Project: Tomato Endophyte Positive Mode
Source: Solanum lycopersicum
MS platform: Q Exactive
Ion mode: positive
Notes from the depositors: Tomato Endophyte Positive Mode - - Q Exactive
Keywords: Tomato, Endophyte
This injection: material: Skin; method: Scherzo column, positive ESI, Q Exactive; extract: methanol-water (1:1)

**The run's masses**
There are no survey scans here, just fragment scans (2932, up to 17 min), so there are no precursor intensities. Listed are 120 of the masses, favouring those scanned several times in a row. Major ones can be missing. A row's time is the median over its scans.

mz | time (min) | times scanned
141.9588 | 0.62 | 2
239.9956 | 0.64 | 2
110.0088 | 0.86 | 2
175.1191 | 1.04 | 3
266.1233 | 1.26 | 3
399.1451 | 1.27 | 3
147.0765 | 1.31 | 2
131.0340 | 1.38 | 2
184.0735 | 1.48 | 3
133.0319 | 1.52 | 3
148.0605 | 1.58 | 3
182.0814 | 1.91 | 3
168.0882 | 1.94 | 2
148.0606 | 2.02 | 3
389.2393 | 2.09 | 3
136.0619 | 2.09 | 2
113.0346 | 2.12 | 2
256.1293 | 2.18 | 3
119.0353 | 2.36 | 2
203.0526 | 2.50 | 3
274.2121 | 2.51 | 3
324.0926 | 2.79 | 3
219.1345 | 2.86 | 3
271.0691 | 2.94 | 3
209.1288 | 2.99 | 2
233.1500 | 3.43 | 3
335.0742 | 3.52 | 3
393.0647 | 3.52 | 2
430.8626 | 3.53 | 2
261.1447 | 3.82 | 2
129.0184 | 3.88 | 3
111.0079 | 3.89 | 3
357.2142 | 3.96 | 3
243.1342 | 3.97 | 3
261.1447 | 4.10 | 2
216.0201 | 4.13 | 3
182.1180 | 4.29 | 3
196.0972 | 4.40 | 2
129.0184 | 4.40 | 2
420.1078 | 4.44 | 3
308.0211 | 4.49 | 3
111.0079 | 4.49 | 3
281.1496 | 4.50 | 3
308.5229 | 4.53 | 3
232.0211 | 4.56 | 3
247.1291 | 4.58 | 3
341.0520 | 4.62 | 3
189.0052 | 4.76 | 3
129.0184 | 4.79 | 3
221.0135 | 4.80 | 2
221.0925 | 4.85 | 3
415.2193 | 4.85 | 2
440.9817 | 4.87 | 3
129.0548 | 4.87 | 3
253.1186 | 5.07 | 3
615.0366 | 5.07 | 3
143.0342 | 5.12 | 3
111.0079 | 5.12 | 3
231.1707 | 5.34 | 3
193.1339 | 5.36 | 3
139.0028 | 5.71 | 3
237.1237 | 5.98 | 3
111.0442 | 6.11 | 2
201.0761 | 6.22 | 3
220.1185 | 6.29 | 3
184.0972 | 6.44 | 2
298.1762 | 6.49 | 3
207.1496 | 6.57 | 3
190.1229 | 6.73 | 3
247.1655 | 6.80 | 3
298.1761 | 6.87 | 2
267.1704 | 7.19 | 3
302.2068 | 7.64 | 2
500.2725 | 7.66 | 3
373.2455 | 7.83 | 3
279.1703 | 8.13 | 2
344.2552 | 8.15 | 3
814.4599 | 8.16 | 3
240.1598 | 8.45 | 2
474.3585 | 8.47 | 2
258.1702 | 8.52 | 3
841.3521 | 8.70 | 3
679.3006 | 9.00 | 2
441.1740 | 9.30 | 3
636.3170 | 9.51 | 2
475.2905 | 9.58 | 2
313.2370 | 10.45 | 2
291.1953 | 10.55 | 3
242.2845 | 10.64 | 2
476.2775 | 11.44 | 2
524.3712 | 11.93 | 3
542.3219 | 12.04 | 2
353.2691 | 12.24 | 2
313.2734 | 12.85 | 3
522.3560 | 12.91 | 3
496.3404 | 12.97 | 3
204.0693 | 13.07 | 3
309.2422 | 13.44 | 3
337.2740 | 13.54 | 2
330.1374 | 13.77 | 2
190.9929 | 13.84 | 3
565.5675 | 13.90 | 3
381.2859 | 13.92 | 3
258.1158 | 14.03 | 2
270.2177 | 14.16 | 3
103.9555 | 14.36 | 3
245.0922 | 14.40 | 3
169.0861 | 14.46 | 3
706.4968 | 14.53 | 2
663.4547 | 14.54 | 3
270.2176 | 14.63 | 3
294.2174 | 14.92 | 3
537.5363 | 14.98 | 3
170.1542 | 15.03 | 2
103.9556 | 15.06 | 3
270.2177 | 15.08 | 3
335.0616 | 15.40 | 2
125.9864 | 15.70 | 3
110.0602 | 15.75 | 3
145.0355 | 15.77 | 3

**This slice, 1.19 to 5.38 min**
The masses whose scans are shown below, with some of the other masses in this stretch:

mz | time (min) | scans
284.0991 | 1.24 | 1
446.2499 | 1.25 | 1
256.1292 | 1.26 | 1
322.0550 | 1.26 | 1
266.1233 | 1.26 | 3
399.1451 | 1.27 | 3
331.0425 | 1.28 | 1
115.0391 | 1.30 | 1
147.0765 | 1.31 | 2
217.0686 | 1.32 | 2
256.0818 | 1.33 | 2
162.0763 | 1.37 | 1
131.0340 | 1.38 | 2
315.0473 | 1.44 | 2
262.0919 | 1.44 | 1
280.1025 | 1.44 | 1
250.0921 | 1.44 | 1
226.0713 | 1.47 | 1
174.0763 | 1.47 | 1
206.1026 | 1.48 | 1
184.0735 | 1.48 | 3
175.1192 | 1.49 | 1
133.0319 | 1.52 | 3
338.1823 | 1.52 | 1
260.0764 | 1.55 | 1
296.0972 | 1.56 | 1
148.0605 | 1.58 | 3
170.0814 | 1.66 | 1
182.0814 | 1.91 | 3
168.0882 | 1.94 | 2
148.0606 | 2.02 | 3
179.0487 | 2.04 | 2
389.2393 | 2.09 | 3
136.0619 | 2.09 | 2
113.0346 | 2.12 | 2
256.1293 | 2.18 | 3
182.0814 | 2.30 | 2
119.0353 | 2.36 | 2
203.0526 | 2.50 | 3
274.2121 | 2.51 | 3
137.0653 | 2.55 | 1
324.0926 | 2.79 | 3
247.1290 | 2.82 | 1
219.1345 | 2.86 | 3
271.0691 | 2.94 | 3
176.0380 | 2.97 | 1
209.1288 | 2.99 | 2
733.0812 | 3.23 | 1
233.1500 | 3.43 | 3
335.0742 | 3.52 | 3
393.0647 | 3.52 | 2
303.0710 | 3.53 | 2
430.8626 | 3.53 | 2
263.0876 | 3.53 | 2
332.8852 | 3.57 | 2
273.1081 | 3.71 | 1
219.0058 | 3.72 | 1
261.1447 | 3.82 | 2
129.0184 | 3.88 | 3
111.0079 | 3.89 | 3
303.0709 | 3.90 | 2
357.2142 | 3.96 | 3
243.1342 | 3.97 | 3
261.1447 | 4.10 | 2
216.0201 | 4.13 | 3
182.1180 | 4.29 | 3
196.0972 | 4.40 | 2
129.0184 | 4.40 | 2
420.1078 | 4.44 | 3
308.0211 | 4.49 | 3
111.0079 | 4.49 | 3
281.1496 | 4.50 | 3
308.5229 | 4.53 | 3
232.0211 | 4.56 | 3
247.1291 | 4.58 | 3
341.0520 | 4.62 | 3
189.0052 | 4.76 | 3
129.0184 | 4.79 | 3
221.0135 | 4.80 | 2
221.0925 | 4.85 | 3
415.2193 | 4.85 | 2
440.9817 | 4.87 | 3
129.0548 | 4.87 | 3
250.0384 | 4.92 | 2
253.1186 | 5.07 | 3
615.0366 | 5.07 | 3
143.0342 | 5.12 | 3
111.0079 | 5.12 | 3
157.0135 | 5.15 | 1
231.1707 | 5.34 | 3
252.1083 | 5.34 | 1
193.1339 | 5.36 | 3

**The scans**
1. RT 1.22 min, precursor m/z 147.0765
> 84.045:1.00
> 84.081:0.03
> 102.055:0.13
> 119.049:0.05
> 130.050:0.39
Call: [M+H]+ of Glutamine (C5H10N2O3); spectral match. O=C(O)C(N)CCC(=N)O. Belongs to Carboxylic acids and derivatives.
Peak assignments:
m/z 84.045 C4H6NO+ (loss of CH5NO2)
m/z 102.055 C4H8NO2+ (loss of CH3NO)
m/z 130.050 C5H8NO3+ (loss of NH3)

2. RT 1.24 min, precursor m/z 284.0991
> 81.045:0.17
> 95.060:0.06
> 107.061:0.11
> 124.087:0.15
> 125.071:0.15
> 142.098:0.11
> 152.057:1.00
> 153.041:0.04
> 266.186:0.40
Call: Tentatively Guanosine, Nc1nc2c(ncn2C2OC(CO)C(O)C2O)c(=O)[nH]1 or a related isomer (C10H13N5O5, [M+H]+). (p = 0.62).
Chance of each structure for C10H13N5O5 [M+H]+:
Guanosine, Nc1nc2c(ncn2C2OC(CO)C(O)C2O)c(=O)[nH]1: 0.21
Nc1nc2c(ncn2C2(O)COC(CO)C2O)c(=O)[nH]1: 0.03
none of these: 0.76
Peak assignments:
m/z 81.045 C4H5N2+
m/z 95.060 C5H7N2+
m/z 107.061 C6H7N2+
m/z 124.087 C6H10N3+
m/z 125.071 C6H9N2O+
m/z 142.098 C6H12N3O+
m/z 152.057 C5H6N5O+

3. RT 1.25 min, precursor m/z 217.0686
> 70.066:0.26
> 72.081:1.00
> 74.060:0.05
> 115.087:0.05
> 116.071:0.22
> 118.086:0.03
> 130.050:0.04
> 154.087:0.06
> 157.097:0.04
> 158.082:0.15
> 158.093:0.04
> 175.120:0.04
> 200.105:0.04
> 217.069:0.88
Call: Fragments with one fitting formula: 70.066 C4H8N+. Possible markers: 70.066 (proline immonium).

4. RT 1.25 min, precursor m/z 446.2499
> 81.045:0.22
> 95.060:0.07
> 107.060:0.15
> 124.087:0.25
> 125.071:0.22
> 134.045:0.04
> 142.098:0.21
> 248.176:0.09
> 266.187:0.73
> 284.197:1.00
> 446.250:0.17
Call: Ion C20H36N3O8+, likely [M+H]+ of C20H35N3O8; structure open. (p = 0.78).
Peak assignments:
m/z 81.045 C4H5N2+
m/z 95.060 C5H7N2+
m/z 107.060 C6H7N2+
m/z 124.087 C6H10N3+
m/z 125.071 C6H9N2O+
m/z 134.045 C4H8NO4+
m/z 142.098 C6H12N3O+
m/z 248.176 C14H22N3O+
m/z 266.187 C14H24N3O2+
m/z 284.197 C14H26N3O3+
m/z 446.250 C20H36N3O8+ precursor

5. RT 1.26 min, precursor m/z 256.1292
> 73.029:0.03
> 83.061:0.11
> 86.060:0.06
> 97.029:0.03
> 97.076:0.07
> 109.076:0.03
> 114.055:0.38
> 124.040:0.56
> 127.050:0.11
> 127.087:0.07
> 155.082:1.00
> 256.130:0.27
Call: The ion is C11H18N3O4+. (p = 0.96). Class: Carboxylic acids and derivatives.
Peak assignments:
m/z 83.061 C4H7N2+
m/z 86.060 C4H8NO+
m/z 97.076 C5H9N2+
m/z 114.055 C5H8NO2+
m/z 124.040 C6H6NO2+
m/z 127.050 C5H7N2O2+
m/z 127.087 C6H11N2O+
m/z 155.082 C7H11N2O2+
m/z 256.130 C11H18N3O4+ precursor

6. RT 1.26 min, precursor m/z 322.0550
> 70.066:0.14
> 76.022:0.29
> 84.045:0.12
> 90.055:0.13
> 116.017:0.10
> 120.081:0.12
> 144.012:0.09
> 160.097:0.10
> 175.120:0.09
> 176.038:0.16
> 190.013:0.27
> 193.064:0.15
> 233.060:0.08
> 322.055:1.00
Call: Elutes with scan 2, and the two masses fit one molecule, C10H13N5O5, as [M+H]+ there and [M+K]+ here. So this ion is probably C10H13KN5O5+.

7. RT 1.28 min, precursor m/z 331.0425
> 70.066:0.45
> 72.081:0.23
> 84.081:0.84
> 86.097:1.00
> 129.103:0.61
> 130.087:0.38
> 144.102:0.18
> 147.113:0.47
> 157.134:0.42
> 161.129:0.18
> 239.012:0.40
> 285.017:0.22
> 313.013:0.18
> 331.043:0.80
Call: Candidate ion formulas, none certain: C12H15N2O5S2+ 0.21. Fragments with one fitting formula: 147.113 C6H15N2O2+, 130.087 C6H12NO2+, 129.103 C6H13N2O+, 86.097 C5H12N+, 84.081 C5H10N+, 72.081 C4H10N+, 70.066 C4H8N+. Possible markers: 86.097 (leucine or isoleucine immonium), 84.081 (lysine or pipecolate immonium), 70.066 (proline immonium).

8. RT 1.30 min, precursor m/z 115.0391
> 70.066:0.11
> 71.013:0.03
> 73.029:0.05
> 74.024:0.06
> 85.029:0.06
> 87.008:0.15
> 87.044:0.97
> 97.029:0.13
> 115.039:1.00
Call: The ion is best explained as C5H7O3+.
Peak assignments:
m/z 73.029 C3H5O2+ (loss of C2H2O)
m/z 85.029 C4H5O2+ (loss of CH2O)
m/z 87.008 C3H3O3+ (loss of C2H4)
m/z 87.044 C4H7O2+ (loss of CO)
m/z 97.029 C5H5O2+ (loss of H2O)
m/z 115.039 C5H7O3+ precursor

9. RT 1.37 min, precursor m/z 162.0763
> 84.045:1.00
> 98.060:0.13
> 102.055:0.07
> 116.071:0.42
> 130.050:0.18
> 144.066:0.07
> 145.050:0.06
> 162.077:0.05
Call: [M+H]+, C6H11NO4, COC(=O)CCC(N)C(=O)O, Glutamic acid gamma methyl ester [level 2].
Peak assignments:
m/z 84.045 C4H6NO+ (loss of C2H6O3)
m/z 98.060 C5H8NO+ (loss of CH2O2 + H2O)
m/z 102.055 C4H8NO2+ (*CCC(N)C(=O)O)
m/z 116.071 C5H10NO2+ (loss of CH2O2)
m/z 130.050 C5H8NO3+ (loss of CH4O)
m/z 144.066 C6H10NO3+ (loss of H2O)
m/z 145.050 C6H9O4+ (loss of NH3)
m/z 162.077 C6H12NO4+ precursor

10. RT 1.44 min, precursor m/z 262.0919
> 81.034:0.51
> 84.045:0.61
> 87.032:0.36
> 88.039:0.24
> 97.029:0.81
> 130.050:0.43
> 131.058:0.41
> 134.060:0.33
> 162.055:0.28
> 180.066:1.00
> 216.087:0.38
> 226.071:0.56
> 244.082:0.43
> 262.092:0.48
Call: The ion is C10H16NO7+. (p = 0.94).
Peak assignments:
m/z 81.034 C5H5O+
m/z 84.045 C4H6NO+
m/z 88.039 C3H6NO2+
m/z 97.029 C5H5O2+
m/z 130.050 C5H8NO3+
m/z 134.060 C8H8NO+
m/z 162.055 C9H8NO2+
m/z 180.066 C9H10NO3+
m/z 216.087 C9H14NO5+ (loss of CH2O2)
m/z 226.071 C10H12NO5+ (loss of 2 H2O)
m/z 244.082 C10H14NO6+ (loss of H2O)
m/z 262.092 C10H16NO7+ precursor

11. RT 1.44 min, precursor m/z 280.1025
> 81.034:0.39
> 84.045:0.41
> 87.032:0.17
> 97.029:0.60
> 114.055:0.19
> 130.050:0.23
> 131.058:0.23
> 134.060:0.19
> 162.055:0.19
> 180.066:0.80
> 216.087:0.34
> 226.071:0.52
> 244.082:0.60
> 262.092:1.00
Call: Ion C10H18NO8+, likely [M+H]+ of C10H17NO8; structure open. (p = 0.98). Class: Carboxylic acids and derivatives.
Chance of each structure for C10H17NO8 [M+H]+:
O=C(O)CCC(NCC1(O)OCC(O)C1O)C(=O)O (in silico): 0.07
O=C(O)CCC(NCC(=O)C(O)C(O)CO)C(=O)O (in silico): 0.04
NC(CCC(=O)O)C(=O)OCC1OC(O)C(O)C1O: 0.04
none of these: 0.85
Peak assignments:
m/z 81.034 C5H5O+
m/z 84.045 C4H6NO+
m/z 97.029 C5H5O2+
m/z 114.055 C5H8NO2+
m/z 130.050 C5H8NO3+
m/z 134.060 C8H8NO+
m/z 162.055 C9H8NO2+
m/z 180.066 C9H10NO3+
m/z 216.087 C9H14NO5+ (loss of CH2O2 + H2O)
m/z 226.071 C10H12NO5+ (loss of 3 H2O)
m/z 244.082 C10H14NO6+ (loss of 2 H2O)
m/z 262.092 C10H16NO7+ (loss of H2O)

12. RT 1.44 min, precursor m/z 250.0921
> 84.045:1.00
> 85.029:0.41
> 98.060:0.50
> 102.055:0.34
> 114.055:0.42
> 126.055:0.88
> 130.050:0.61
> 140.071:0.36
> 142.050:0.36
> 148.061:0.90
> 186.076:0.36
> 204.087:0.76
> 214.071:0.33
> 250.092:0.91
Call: The ion is C9H16NO7+. (p = 1.00). Class: Carboxylic acids and derivatives.
Peak assignments:
m/z 84.045 C4H6NO+
m/z 85.029 C4H5O2+
m/z 98.060 C5H8NO+
m/z 102.055 C4H8NO2+
m/z 114.055 C5H8NO2+
m/z 126.055 C6H8NO2+
m/z 130.050 C5H8NO3+
m/z 140.071 C7H10NO2+
m/z 142.050 C6H8NO3+
m/z 148.061 C5H10NO4+
m/z 186.076 C8H12NO4+ (loss of CH2O2 + H2O)
m/z 204.087 C8H14NO5+ (loss of CH2O2)
m/z 214.071 C9H12NO5+ (loss of 2 H2O)
m/z 250.092 C9H16NO7+ precursor

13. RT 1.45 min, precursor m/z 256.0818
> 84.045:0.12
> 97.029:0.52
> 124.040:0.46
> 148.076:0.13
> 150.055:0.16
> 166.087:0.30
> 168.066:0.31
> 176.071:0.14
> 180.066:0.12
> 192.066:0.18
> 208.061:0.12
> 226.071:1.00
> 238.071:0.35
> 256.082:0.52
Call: The ion is C11H14NO6+. (p = 0.99).
Chance of each structure:
ribosylnicotinic acid, O=C([O-])c1ccc[n+](C2OC(CO)C(O)C2O)c1 as [M+H]+: 0.07
O=C(CN1C(=O)CCC1C(=O)O)C(O)C(O)C(O)CO as [M+H-2H2O]+: 0.03
none of these: 0.90
Peak assignments:
m/z 84.045 C4H6NO+
m/z 97.029 C5H5O2+
m/z 124.040 C6H6NO2+
m/z 148.076 C9H10NO+
m/z 150.055 C8H8NO2+
m/z 166.087 C9H12NO2+ (loss of C2H2O4)
m/z 168.066 C8H10NO3+ (loss of C3H4O3)
m/z 176.071 C10H10NO2+ (loss of CH4O4)
m/z 180.066 C9H10NO3+ (loss of C2H4O3)
m/z 192.066 C10H10NO3+ (loss of CH2O2 + H2O)
m/z 208.061 C10H10NO4+ (loss of CH4O2)
m/z 226.071 C10H12NO5+ (loss of CH2O)
m/z 238.071 C11H12NO5+ (loss of H2O)
m/z 256.082 C11H14NO6+ precursor

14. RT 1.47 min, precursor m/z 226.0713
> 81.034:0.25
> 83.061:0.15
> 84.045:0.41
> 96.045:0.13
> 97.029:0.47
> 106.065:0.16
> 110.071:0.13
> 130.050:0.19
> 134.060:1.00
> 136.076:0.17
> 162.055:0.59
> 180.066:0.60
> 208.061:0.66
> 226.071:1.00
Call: The ion is C10H12NO5+. (p = 1.00). Class: Carboxylic acids and derivatives.
Peak assignments:
m/z 81.034 C5H5O+
m/z 84.045 C4H6NO+
m/z 96.045 C5H6NO+
m/z 97.029 C5H5O2+
m/z 106.065 C7H8N+
m/z 130.050 C5H8NO3+ (loss of C5H4O2)
m/z 134.060 C8H8NO+ (loss of C2H4O4)
m/z 136.076 C8H10NO+ (loss of C2H2O4)
m/z 162.055 C9H8NO2+ (loss of CH2O2 + H2O)
m/z 180.066 C9H10NO3+ (loss of CH2O2)
m/z 208.061 C10H10NO4+ (loss of H2O)
m/z 226.071 C10H12NO5+ precursor

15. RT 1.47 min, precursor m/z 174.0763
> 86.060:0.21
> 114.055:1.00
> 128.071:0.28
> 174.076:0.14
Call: Ion C7H12NO4+, likely [M+H]+ of C7H11NO4; structure open. (p = 0.95).
Chance of each structure for C7H11NO4 [M+H]+:
O=C(O)CCN1CCC1C(=O)O (in silico): 0.17
5-carboxymethylproline, O=C(O)CC1CCC(C(=O)O)N1: 0.04
none of these: 0.79
Peak assignments:
m/z 86.060 C4H8NO+ (loss of C3H4O3)
m/z 114.055 C5H8NO2+ (loss of C2H4O2)
m/z 128.071 C6H10NO2+ (loss of CH2O2)
m/z 174.076 C7H12NO4+ precursor

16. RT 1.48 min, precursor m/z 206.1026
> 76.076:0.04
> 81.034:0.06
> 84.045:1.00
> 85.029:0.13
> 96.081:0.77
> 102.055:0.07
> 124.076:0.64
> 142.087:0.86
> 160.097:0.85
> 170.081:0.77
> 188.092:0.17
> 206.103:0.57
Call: Ion C8H16NO5+, likely [M+H]+ of C8H15NO5; structure open. (p = 0.99). Class: Carboxylic acids and derivatives.
Peak assignments:
m/z 81.034 C5H5O+
m/z 84.045 C4H6NO+
m/z 85.029 C4H5O2+
m/z 96.081 C6H10N+
m/z 102.055 C4H8NO2+
m/z 124.076 C7H10NO+
m/z 142.087 C7H12NO2+ (loss of CH2O2 + H2O)
m/z 160.097 C7H14NO3+ (loss of CH2O2)
m/z 170.081 C8H12NO3+ (loss of 2 H2O)
m/z 188.092 C8H14NO4+ (loss of H2O)
m/z 206.103 C8H16NO5+ precursor

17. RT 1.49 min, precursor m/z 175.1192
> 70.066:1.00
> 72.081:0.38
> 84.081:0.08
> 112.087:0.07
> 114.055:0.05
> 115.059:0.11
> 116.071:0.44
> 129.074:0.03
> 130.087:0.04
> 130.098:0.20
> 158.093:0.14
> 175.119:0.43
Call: The ion is C6H15N4O2+. (p = 1.00). Class: Carboxylic acids and derivatives.
Peak assignments:
m/z 70.066 C4H8N+
m/z 72.081 C4H10N+
m/z 84.081 C5H10N+ (loss of CH5N3O2)
m/z 112.087 C5H10N3+ (loss of CH5NO2)
m/z 114.055 C5H8NO2+ (loss of CH7N3)
m/z 116.071 C5H10NO2+ (loss of CH5N3)
m/z 130.098 C5H12N3O+ (loss of CH3NO)
m/z 158.093 C6H12N3O2+ (loss of NH3)
m/z 175.119 C6H15N4O2+ precursor

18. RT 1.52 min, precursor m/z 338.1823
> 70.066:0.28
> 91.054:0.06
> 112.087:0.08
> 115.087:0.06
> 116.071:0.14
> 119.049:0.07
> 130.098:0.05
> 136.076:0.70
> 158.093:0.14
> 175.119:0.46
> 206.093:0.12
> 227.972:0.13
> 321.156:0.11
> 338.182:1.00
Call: [M+H]+ of C15H23N5O4; probably Kyotorphin, N=C(N)NCCCC(NC(=O)C(N)Cc1ccc(O)cc1)C(=O)O or a near isomer. (p = 0.80). Class: Carboxylic acids and derivatives.
Peak assignments:
m/z 70.066 C4H8N+
m/z 91.054 C7H7+
m/z 112.087 C5H10N3+
m/z 115.087 C5H11N2O+
m/z 116.071 C5H10NO2+
m/z 119.049 C8H7O+
m/z 130.098 C5H12N3O+
m/z 136.076 C8H10NO+
m/z 158.093 C6H12N3O2+
m/z 175.119 C6H15N4O2+
m/z 206.093 C10H12N3O2+
m/z 321.156 C15H21N4O4+ (loss of NH3)
m/z 338.182 C15H24N5O4+ precursor

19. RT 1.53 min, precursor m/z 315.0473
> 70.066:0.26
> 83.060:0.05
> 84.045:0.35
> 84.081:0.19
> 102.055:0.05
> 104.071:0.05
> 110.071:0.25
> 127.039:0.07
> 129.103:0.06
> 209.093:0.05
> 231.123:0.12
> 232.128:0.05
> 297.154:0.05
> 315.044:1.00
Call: Fragments with one fitting formula: 127.039 C6H7O3+, 110.071 C5H8N3+, 104.071 C4H10NO2+, 102.055 C4H8NO2+, 84.081 C5H10N+, 84.045 C4H6NO+, 83.060 C4H7N2+, 70.066 C4H8N+. Possible markers: 110.071 (histidine immonium), 84.081 (lysine or pipecolate immonium), 84.045 (glutamate or glutamine fragment).

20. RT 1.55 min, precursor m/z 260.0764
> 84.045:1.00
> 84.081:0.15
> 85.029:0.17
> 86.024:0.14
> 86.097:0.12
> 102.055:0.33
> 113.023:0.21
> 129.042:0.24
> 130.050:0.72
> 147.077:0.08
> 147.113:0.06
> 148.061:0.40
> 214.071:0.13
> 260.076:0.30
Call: The ion is C10H14NO7+. (p = 0.99). Class: Carboxylic acids and derivatives.
Peak assignments:
m/z 84.045 C4H6NO+
m/z 84.081 C5H10N+
m/z 85.029 C4H5O2+
m/z 86.024 C3H4NO2+
m/z 102.055 C4H8NO2+
m/z 113.023 C5H5O3+
m/z 130.050 C5H8NO3+
m/z 148.061 C5H10NO4+
m/z 214.071 C9H12NO5+ (loss of CH2O2)
m/z 260.076 C10H14NO7+ precursor

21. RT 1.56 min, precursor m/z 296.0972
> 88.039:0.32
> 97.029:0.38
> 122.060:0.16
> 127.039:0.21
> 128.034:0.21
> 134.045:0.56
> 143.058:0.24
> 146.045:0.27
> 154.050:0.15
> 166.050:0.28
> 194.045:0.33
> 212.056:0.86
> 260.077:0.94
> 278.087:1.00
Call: Ion C10H18NO9+, likely [M+H]+ of C10H17NO9; structure open. (p = 1.00). Class: Carboxylic acids and derivatives.
Chance of each structure for C10H17NO9 [M+H]+:
O=C(O)CC(NCC(=O)C(O)C(O)C(O)CO)C(=O)O: 0.27
O=C(O)CC(NCC1(O)OC(CO)C(O)C1O)C(=O)O: 0.06
none of these: 0.67
Peak assignments:
m/z 88.039 C3H6NO2+
m/z 97.029 C5H5O2+
m/z 122.060 C7H8NO+
m/z 127.039 C6H7O3+
m/z 128.034 C5H6NO3+
m/z 134.045 C4H8NO4+
m/z 146.045 C5H8NO4+
m/z 154.050 C7H8NO3+
m/z 166.050 C8H8NO3+
m/z 194.045 C9H8NO4+
m/z 212.056 C9H10NO5+
m/z 260.077 C10H14NO7+ (loss of 2 H2O)
m/z 278.087 C10H16NO8+ (loss of H2O)

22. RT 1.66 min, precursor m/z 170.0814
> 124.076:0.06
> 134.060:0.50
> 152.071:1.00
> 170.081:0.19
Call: Likely pyridoxine, Cc1ncc(CO)c(CO)c1O (C8H11NO3, [M+H]+). (p = 0.90). Class: Pyridines and derivatives.
Chance of each structure for C8H11NO3 [M+H]+:
pyridoxine, Cc1ncc(CO)c(CO)c1O: 0.90
none of these: 0.10
Peak assignments:
m/z 124.076 C7H10NO+ (loss of CH2O2)
m/z 134.060 C8H8NO+ (loss of 2 H2O)
m/z 152.071 C8H10NO2+ (loss of H2O)
m/z 170.081 C8H12NO3+ precursor

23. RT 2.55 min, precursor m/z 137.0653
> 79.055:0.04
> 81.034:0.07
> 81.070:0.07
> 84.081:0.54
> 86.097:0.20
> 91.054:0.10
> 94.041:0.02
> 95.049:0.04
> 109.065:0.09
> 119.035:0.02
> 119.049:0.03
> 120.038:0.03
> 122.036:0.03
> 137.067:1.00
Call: Unknown.

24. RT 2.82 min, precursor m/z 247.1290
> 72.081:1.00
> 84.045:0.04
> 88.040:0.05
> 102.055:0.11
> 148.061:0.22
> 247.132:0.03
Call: Ion C10H19N2O5+, likely [M+H]+ of C10H18N2O5; structure open. (p = 0.98). Class: Carboxylic acids and derivatives.
Peak assignments:
m/z 72.081 C4H10N+
m/z 88.040 C3H6NO2+
m/z 102.055 C4H8NO2+
m/z 148.061 C5H10NO4+ (loss of C5H9NO)
m/z 247.132 C10H19N2O5+ precursor

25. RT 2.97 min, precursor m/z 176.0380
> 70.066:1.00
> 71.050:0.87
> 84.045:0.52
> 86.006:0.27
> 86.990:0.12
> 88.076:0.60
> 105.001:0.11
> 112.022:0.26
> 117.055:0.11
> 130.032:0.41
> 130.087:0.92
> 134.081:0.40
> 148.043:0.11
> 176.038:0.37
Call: Ion C6H10NO3S+, likely [M+H]+ of C6H9NO3S; structure open. (p = 0.79).
Peak assignments:
m/z 70.066 C4H8N+
m/z 71.050 C4H7O+
m/z 84.045 C4H6NO+ (loss of C2H4O2S)
m/z 86.006 C3H4NS+ (loss of C3H6O3)
m/z 86.990 C3H3OS+ (loss of C3H7NO2)
m/z 88.076 C4H10NO+ (loss of C2O2S)
m/z 105.001 C3H5O2S+ (loss of C3H5NO)
m/z 112.022 C5H6NS+ (loss of CH2O2 + H2O)
m/z 117.055 C5H9O3+ (loss of CHNS)
m/z 130.032 C5H8NOS+ (loss of CH2O2)
m/z 148.043 C5H10NO2S+ (loss of CO)
m/z 176.038 C6H10NO3S+ precursor

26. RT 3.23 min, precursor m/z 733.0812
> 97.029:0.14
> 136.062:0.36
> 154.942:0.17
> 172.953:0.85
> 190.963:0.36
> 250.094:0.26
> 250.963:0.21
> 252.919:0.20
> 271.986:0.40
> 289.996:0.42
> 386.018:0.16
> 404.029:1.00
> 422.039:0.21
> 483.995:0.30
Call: Fragments with one fitting formula: 136.062 C5H6N5+, 97.029 C5H5O2+. Possible markers: 136.062 (protonated adenine).

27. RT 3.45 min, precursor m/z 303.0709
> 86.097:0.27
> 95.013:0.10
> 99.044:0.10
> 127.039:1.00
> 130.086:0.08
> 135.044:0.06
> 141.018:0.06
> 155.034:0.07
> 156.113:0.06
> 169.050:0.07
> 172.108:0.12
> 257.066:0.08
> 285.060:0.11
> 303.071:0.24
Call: Neutral losses: H2O to 285.060, C6H8O6 to 127.039. Fragments with one fitting formula: 127.039 C6H7O3+, 99.044 C5H7O2+, 95.013 C5H3O2+, 86.097 C5H12N+. Possible markers: 86.097 (leucine or isoleucine immonium).

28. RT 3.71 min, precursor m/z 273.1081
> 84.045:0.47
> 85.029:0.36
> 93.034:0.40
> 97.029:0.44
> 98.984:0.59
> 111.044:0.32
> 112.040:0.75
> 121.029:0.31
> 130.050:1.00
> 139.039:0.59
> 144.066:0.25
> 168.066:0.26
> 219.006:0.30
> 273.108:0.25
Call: Ion C11H17N2O6+, likely [M+H]+ of C11H16N2O6; structure open. (p = 0.76). Class: Carboxylic acids and derivatives.
Peak assignments:
m/z 84.045 C4H6NO+
m/z 85.029 C4H5O2+
m/z 93.034 C6H5O+
m/z 97.029 C5H5O2+
m/z 111.044 C6H7O2+
m/z 112.040 C5H6NO2+
m/z 121.029 C7H5O2+
m/z 130.050 C5H8NO3+
m/z 139.039 C7H7O3+
m/z 144.066 C6H10NO3+
m/z 168.066 C8H10NO3+
m/z 273.108 C11H17N2O6+ precursor

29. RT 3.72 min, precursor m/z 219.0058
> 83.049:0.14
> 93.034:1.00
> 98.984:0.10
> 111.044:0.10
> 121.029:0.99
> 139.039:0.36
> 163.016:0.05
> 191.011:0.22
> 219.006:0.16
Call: Ion C7H8O6P+, likely [M+H]+ of C7H7O6P; structure open. (p = 0.73).
Peak assignments:
m/z 83.049 C5H7O+
m/z 93.034 C6H5O+
m/z 98.984 H4O4P+
m/z 111.044 C6H7O2+
m/z 121.029 C7H5O2+ (loss of H3PO4)
m/z 139.039 C7H7O3+ (loss of HPO3)
m/z 163.016 C5H8O4P+ (loss of C2O2)
m/z 191.011 C6H8O5P+ (loss of CO)
m/z 219.006 C7H8O6P+ precursor

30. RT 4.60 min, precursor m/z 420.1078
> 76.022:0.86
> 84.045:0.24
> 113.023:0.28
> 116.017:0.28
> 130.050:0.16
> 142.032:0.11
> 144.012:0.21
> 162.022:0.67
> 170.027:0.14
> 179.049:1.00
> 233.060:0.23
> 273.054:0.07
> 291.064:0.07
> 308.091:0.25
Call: Ion C15H22N3O9S+, likely [M+H]+ of C15H21N3O9S; structure open. (p = 0.89). Class: Carboxylic acids and derivatives.
Peak assignments:
m/z 76.022 C2H6NS+
m/z 84.045 C4H6NO+
m/z 113.023 C5H5O3+
m/z 116.017 C4H6NOS+
m/z 130.050 C5H8NO3+
m/z 142.032 C6H8NOS+
m/z 144.012 C5H6NO2S+
m/z 162.022 C5H8NO3S+
m/z 170.027 C7H8NO2S+
m/z 233.060 C8H13N2O4S+
m/z 273.054 C10H13N2O5S+
m/z 291.064 C10H15N2O6S+
m/z 308.091 C10H18N3O6S+

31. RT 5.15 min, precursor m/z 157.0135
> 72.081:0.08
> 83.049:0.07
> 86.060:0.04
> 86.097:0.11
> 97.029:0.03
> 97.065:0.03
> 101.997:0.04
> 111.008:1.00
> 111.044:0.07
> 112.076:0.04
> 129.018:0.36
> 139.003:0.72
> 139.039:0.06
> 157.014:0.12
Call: Neutral losses: H2O to 139.003, CO to 129.018, CH2O2 to 111.008. Fragments with one fitting formula: 111.008 C5H3O3+.

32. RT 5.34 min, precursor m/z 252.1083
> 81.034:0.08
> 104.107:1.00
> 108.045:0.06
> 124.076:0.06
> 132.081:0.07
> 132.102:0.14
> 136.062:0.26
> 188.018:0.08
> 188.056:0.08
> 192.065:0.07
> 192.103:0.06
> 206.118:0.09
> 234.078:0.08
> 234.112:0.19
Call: Tentative composition C9H18NO7+. This spectrum alone may not be enough to confirm it. (p = 0.61).
Peak assignments:
m/z 81.034 C5H5O+
m/z 188.056 C7H10NO5+

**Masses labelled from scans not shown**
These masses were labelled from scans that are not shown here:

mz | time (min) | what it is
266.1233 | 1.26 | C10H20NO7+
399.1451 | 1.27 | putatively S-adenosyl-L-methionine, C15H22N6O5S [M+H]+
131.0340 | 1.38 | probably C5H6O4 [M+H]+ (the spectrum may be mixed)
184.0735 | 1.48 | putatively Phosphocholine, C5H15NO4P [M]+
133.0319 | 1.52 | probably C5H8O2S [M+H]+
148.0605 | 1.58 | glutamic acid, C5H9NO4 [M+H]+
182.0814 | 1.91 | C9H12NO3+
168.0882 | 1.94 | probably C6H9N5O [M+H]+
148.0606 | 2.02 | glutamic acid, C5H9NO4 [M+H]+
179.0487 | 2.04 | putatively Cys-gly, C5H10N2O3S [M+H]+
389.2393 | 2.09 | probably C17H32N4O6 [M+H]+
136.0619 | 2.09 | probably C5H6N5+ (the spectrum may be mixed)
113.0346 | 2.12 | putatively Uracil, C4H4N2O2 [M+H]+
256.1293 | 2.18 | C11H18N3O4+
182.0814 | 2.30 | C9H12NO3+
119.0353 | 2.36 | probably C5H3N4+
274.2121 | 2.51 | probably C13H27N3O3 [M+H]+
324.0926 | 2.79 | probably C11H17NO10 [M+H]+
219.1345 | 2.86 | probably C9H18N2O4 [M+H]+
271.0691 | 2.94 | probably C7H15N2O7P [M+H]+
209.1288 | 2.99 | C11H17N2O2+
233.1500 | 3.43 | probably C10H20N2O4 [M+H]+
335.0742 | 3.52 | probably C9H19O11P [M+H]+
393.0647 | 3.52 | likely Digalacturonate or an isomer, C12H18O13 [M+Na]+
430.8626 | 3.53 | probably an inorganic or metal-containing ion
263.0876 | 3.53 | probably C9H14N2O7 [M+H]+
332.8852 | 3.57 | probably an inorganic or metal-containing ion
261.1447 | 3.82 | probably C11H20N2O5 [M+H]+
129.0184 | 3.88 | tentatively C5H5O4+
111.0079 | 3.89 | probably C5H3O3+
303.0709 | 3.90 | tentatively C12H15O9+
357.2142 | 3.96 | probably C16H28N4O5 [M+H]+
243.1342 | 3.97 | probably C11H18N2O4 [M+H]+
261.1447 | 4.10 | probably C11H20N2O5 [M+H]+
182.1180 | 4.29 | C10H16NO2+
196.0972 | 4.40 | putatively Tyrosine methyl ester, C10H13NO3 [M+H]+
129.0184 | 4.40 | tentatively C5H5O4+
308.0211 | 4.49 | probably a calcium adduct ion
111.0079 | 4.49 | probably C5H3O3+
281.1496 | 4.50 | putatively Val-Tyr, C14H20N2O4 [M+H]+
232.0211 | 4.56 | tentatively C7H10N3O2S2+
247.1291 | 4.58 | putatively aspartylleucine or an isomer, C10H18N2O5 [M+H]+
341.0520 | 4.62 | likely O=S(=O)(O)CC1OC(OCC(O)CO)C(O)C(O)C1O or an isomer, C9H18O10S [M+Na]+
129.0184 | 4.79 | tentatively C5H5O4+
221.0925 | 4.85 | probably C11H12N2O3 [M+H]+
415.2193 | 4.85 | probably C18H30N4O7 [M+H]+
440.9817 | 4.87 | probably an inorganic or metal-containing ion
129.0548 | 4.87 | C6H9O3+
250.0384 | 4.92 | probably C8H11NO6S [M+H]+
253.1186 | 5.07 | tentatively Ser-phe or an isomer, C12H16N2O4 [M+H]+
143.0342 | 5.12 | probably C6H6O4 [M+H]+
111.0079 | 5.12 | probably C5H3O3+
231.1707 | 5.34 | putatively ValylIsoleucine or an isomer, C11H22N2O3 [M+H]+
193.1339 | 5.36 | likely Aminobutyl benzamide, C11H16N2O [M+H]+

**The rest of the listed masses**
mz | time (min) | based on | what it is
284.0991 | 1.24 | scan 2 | tentatively Guanosine or an isomer, C10H13N5O5 [M+H]+
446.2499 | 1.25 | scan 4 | probably C20H35N3O8 [M+H]+
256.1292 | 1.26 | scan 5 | C11H18N3O4+
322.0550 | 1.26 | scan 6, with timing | probably [M+K]+ of the molecule that gives 284.0991 (tentatively Guanosine or an isomer)
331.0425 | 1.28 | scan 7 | unassigned
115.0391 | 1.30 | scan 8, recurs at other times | C5H7O3+ (perhaps background, or a peak's tail)
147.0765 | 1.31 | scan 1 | putatively Glutamine, C5H10N2O3 [M+H]+
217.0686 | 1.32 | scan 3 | unassigned
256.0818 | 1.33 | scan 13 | C11H14NO6+
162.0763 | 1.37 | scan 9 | putatively Glutamic acid gamma methyl ester, C6H11NO4 [M+H]+
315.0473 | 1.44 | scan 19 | unassigned
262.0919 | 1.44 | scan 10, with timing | probably [M+H-H2O]+ of the molecule that gives 280.1025 (C10H17NO8)
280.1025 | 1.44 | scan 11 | probably C10H17NO8 [M+H]+
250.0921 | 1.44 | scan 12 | C9H16NO7+
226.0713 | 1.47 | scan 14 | C10H12NO5+
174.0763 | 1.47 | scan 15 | probably C7H11NO4 [M+H]+
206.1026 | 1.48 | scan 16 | probably C8H15NO5 [M+H]+
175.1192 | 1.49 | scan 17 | C6H15N4O2+
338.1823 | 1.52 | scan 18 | likely Kyotorphin or an isomer, C15H23N5O4 [M+H]+
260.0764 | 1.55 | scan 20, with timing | probably [M+H-2H2O]+ of the molecule that gives 296.0972 (C10H17NO9)
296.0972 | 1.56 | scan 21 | probably C10H17NO9 [M+H]+
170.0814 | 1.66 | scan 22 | likely pyridoxine, C8H11NO3 [M+H]+
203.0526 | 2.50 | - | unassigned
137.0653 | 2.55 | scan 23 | unassigned
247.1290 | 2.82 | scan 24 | probably C10H18N2O5 [M+H]+
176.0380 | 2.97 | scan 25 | probably C6H9NO3S [M+H]+
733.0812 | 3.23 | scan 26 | unassigned
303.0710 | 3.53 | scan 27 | unassigned
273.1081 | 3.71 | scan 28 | probably C11H16N2O6 [M+H]+
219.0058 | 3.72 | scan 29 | probably C7H7O6P [M+H]+
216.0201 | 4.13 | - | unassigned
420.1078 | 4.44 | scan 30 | probably C15H21N3O9S [M+H]+
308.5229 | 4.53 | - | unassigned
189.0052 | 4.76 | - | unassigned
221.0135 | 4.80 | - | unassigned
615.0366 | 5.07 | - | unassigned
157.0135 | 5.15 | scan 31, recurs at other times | unassigned (perhaps background, or a peak's tail)
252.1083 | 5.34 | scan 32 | tentatively C9H18NO7+

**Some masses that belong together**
- At 1.24 min, 2 masses probably come from one molecule, tentatively Guanosine or an isomer (C10H13N5O5): 284.0991 [M+H]+ and 322.0550 [M+K]+.
- At 1.44 min, 2 masses probably come from one molecule, C10H17NO8: 280.1025 [M+H]+ and 262.0919 [M+H-H2O]+.
- At 1.56 min, 2 masses probably come from one molecule, C10H17NO9: 296.0972 [M+H]+ and 260.0764 [M+H-2H2O]+.